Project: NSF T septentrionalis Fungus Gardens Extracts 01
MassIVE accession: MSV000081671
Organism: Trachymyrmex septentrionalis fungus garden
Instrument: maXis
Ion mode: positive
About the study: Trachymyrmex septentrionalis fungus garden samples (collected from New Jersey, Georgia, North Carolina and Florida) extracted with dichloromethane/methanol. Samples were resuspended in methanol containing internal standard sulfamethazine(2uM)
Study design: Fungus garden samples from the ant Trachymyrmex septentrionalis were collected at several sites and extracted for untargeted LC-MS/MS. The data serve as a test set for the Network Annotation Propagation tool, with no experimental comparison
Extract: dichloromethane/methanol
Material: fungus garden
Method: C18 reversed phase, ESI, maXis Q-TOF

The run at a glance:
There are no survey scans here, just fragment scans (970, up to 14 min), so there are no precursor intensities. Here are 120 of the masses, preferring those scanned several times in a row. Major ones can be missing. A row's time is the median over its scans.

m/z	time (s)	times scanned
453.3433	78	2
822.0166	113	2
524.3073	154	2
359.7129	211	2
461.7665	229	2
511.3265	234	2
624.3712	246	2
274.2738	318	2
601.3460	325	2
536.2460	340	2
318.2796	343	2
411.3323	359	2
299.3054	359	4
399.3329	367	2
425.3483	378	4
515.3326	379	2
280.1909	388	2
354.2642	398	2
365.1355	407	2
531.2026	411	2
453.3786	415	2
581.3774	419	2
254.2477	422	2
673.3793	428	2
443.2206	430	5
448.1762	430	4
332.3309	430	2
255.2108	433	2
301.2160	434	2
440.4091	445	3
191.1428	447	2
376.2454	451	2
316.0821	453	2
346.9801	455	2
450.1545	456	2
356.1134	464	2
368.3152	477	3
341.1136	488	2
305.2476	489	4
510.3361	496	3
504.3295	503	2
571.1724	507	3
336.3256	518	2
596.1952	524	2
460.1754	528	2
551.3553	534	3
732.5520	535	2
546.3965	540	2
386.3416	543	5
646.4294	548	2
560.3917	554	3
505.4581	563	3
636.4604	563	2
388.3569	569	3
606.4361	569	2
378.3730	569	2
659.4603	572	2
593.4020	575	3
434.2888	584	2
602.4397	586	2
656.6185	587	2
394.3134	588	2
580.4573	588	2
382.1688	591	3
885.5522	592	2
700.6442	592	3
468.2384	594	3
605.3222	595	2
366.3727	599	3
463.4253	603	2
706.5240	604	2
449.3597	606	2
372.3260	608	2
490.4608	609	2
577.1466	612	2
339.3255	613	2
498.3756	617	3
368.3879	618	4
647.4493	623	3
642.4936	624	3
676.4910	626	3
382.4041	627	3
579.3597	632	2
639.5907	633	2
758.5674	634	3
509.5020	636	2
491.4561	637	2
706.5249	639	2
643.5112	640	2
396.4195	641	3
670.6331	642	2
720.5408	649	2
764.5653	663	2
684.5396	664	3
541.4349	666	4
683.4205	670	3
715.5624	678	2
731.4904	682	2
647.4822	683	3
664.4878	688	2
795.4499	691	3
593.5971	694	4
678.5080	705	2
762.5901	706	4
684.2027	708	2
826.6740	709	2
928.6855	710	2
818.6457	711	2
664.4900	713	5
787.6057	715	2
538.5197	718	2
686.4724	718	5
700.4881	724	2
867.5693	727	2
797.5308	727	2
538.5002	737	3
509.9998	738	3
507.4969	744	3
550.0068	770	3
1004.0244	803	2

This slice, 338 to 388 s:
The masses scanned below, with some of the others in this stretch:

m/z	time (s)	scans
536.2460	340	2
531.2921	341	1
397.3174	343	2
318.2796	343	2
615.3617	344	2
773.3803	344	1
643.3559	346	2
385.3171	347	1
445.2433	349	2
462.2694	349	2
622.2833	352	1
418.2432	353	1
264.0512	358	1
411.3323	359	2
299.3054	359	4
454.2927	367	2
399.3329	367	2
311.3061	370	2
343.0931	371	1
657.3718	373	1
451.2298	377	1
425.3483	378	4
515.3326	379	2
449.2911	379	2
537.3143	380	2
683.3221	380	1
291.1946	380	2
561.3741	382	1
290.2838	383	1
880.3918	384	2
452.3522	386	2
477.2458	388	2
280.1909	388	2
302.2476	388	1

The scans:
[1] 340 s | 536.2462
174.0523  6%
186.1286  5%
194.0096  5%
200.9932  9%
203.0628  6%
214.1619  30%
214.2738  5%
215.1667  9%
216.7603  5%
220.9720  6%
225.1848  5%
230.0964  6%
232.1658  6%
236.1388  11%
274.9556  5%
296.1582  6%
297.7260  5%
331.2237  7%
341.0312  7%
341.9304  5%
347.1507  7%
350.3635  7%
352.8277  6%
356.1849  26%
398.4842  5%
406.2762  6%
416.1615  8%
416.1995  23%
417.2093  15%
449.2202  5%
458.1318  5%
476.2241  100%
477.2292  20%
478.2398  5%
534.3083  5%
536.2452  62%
Ion formula probably C25H39NNaO10+. This scan alone may not settle the call.
Peak assignments: 174.0523 C8H9NNaO2+; 225.1848 C14H25O2+; 230.0964 C17H12N+; 331.2237 C19H32NaO3+; 417.2093 C18H34NaO9+; 476.2241 C23H35NNaO8+; 478.2398 C23H37NNaO8+; 536.2452 precursor

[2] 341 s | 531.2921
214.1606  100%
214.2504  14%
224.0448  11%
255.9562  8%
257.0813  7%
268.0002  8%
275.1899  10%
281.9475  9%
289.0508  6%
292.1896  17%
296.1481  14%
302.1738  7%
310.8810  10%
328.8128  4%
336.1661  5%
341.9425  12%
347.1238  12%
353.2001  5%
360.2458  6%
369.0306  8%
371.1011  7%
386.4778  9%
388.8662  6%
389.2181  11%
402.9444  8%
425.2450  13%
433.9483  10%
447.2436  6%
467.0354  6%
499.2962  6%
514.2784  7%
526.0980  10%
Ion formula probably C25H43N2O10+. This ion alone may not settle the call.

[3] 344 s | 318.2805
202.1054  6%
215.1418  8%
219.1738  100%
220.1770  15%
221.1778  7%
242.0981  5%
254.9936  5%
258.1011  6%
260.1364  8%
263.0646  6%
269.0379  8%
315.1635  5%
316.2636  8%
Ion formula C21H36NO+; adduct and structure open. This scan alone may not settle the call.
Peak assignments: 219.1738 C15H23O+

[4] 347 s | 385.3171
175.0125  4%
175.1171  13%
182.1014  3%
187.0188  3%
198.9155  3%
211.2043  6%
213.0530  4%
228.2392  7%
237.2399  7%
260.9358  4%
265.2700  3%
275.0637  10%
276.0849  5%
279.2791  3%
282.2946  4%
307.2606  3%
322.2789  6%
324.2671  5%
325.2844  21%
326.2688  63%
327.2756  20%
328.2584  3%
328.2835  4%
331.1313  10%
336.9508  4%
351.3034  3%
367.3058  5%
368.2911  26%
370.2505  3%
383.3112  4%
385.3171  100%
Ion formula probably C20H41N4O3+.
Peak assignments: 279.2791 C18H35N2+; 325.2844 C19H37N2O2+; 326.2688 C19H36NO3+; 327.2756 C17H35N4O2+; 328.2584 C17H34N3O3+; 328.2835 C19H38NO3+; 367.3058 C20H39N4O2+; 368.2911 C20H38N3O3+
Possible structures for C20H40N4O3 [M+H]+ (probability): 10% Ethyl lauroyl arginate, CCCCCCCCCCCC(=O)NC(CCCN=C(N)N)C(=O)OCC; 8% C14:0 N-Acyl Arginine, CCCCCCCCCCCCCC(=O)NC(CCCN=C(N)N)C(=O)O; 5% N=C(N)NCCCCNC(=O)CCCCCCCCCCCCCC(=O)O (in silico); 77% not listed

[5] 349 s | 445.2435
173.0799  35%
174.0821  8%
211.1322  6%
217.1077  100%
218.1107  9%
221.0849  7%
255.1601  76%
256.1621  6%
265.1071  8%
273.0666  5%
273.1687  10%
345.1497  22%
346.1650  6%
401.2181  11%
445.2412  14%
Ion formula probably C22H37O9+. This ion alone may not settle the call.
Peak assignments: 173.0799 C8H13O4+; 211.1322 C12H19O3+; 217.1077 C10H17O5+; 255.1601 C14H23O4+; 273.1687 C14H25O5+; 401.2181 C20H33O8+; 445.2412 precursor

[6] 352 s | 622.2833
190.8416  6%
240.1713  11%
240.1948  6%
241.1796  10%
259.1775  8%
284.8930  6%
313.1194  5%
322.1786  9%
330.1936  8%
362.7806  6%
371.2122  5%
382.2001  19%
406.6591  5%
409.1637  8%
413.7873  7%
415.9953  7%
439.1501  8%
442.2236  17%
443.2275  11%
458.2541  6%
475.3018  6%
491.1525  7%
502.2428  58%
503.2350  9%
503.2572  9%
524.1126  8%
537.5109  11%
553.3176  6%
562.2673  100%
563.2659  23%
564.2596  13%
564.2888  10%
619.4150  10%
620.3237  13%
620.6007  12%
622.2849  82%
Ion formula probably C29H45NNaO12+. This scan alone may not settle the call.

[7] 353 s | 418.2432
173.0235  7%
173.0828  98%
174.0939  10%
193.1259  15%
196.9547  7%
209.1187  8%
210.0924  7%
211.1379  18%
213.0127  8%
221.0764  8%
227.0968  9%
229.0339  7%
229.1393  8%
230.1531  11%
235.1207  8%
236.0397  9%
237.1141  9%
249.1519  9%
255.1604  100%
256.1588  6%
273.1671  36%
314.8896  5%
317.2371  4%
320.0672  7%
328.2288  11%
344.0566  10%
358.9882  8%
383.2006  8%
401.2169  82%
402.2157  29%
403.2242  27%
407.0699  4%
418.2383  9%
Ion formula probably C20H36NO8+. This scan alone may not settle the call.
Peak assignments: 173.0828 C11H11NO+•; 229.0339 C9H9O7+; 236.0397 C7H10NO8+; 255.1604 C17H21NO+•; 401.2169 C20H33O8+; 418.2383 precursor

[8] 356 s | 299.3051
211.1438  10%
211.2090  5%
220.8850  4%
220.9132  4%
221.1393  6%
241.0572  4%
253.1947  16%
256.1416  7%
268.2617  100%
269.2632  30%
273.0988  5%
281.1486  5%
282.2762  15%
Ion formula C18H39N2O+; adduct and structure open. This scan alone may not settle the call.

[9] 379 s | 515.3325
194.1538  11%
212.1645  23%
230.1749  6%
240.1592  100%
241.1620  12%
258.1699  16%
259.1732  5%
Ion formula C26H47N2O8+; adduct and structure open. Likely class: Macrolides and analogues.
Peak assignments: 194.1538 C12H20NO+; 212.1645 C12H22NO2+; 230.1749 C12H24NO3+; 240.1592 C13H22NO3+; 258.1699 C13H24NO4+

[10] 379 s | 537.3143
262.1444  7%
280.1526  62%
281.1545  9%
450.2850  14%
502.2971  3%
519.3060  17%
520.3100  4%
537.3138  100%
Ion formula C26H46N2NaO8+; adduct and structure open. Likely class: Macrolides and analogues.
Peak assignments: 262.1444 C15H20NO3+; 280.1526 C13H23NNaO4+; 450.2850 C25H40NO6+; 519.3060 C26H44N2NaO7+; 537.3138 precursor

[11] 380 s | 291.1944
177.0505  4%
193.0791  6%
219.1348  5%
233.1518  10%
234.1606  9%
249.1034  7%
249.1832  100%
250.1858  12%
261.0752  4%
Ion formula C18H27O3+; adduct and structure open. This scan alone may not settle the call.

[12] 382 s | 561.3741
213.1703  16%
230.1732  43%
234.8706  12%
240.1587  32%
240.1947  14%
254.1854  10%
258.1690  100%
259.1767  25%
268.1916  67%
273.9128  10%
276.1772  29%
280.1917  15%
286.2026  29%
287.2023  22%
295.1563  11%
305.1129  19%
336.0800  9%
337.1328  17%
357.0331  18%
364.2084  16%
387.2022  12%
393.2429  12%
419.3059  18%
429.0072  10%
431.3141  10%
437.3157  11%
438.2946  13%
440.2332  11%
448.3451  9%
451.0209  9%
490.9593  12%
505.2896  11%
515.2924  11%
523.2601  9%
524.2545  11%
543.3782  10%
Ion formula probably C28H53N2O9+.
Peak assignments: 240.1587 C13H22NO3+; 240.1947 C14H26NO2+; 258.1690 C13H24NO4+; 268.1916 C15H26NO3+; 280.1917 C16H26NO3+; 286.2026 C18H26N2O+•; 295.1563 C19H21NO2+•; 305.1129 C15H17N2O5+; 387.2022 C19H31O8+; 431.3141 C27H43O4+

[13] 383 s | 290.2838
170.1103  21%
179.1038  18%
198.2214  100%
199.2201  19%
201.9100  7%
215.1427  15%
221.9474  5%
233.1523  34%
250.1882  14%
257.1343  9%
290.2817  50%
Ion formula probably C20H36N+.

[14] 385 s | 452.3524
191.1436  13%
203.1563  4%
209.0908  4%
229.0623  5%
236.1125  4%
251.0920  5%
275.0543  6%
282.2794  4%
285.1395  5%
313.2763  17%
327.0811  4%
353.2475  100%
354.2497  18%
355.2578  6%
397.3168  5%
Ion formula probably C30H46NO2+. This scan alone may not settle the call.
Peak assignments: 191.1436 C13H19O+; 282.2794 C18H36NO+; 313.2763 C22H35N+•; 353.2475 C24H33O2+

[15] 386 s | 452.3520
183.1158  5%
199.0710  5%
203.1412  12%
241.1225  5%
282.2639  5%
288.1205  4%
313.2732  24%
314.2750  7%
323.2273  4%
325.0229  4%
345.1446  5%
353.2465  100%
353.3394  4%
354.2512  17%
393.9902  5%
Ion formula probably C30H46NO2+.
Peak assignments: 183.1158 C14H15+; 241.1225 C16H17O2+; 353.2465 C24H33O2+

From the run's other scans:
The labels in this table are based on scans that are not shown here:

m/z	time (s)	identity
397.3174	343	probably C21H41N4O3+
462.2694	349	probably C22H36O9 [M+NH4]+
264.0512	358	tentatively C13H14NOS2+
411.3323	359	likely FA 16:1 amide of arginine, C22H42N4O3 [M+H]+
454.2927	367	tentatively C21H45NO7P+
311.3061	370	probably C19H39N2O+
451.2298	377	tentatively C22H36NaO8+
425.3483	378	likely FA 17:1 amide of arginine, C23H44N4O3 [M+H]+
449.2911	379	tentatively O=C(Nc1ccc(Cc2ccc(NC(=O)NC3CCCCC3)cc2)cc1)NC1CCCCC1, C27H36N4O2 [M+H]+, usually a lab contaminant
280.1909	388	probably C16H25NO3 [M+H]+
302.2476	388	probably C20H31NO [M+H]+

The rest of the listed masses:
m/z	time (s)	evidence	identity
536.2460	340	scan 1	tentatively C25H39NNaO10+
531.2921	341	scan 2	tentatively C25H43N2O10+
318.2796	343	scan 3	probably C21H36NO+
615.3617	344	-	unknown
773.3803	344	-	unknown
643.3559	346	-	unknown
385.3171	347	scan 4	tentatively C20H41N4O3+
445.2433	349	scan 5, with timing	probably [M+H]+ of the molecule that gives 462.2694 (C22H36O9)
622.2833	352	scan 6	tentatively C29H45NNaO12+
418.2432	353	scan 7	tentatively C20H36NO8+
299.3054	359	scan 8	probably C18H39N2O+
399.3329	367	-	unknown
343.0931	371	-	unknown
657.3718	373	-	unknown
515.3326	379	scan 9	C26H47N2O8+
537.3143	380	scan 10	C26H46N2NaO8+
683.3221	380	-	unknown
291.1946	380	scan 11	probably C18H27O3+
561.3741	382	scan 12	tentatively C28H53N2O9+
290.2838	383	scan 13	tentatively C20H36N+
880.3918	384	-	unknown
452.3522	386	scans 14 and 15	tentatively C30H46NO2+
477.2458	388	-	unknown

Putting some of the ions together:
- At 349 s, 2 masses probably come from one molecule, C22H36O9: 462.2694 [M+NH4]+ and 445.2433 [M+H]+.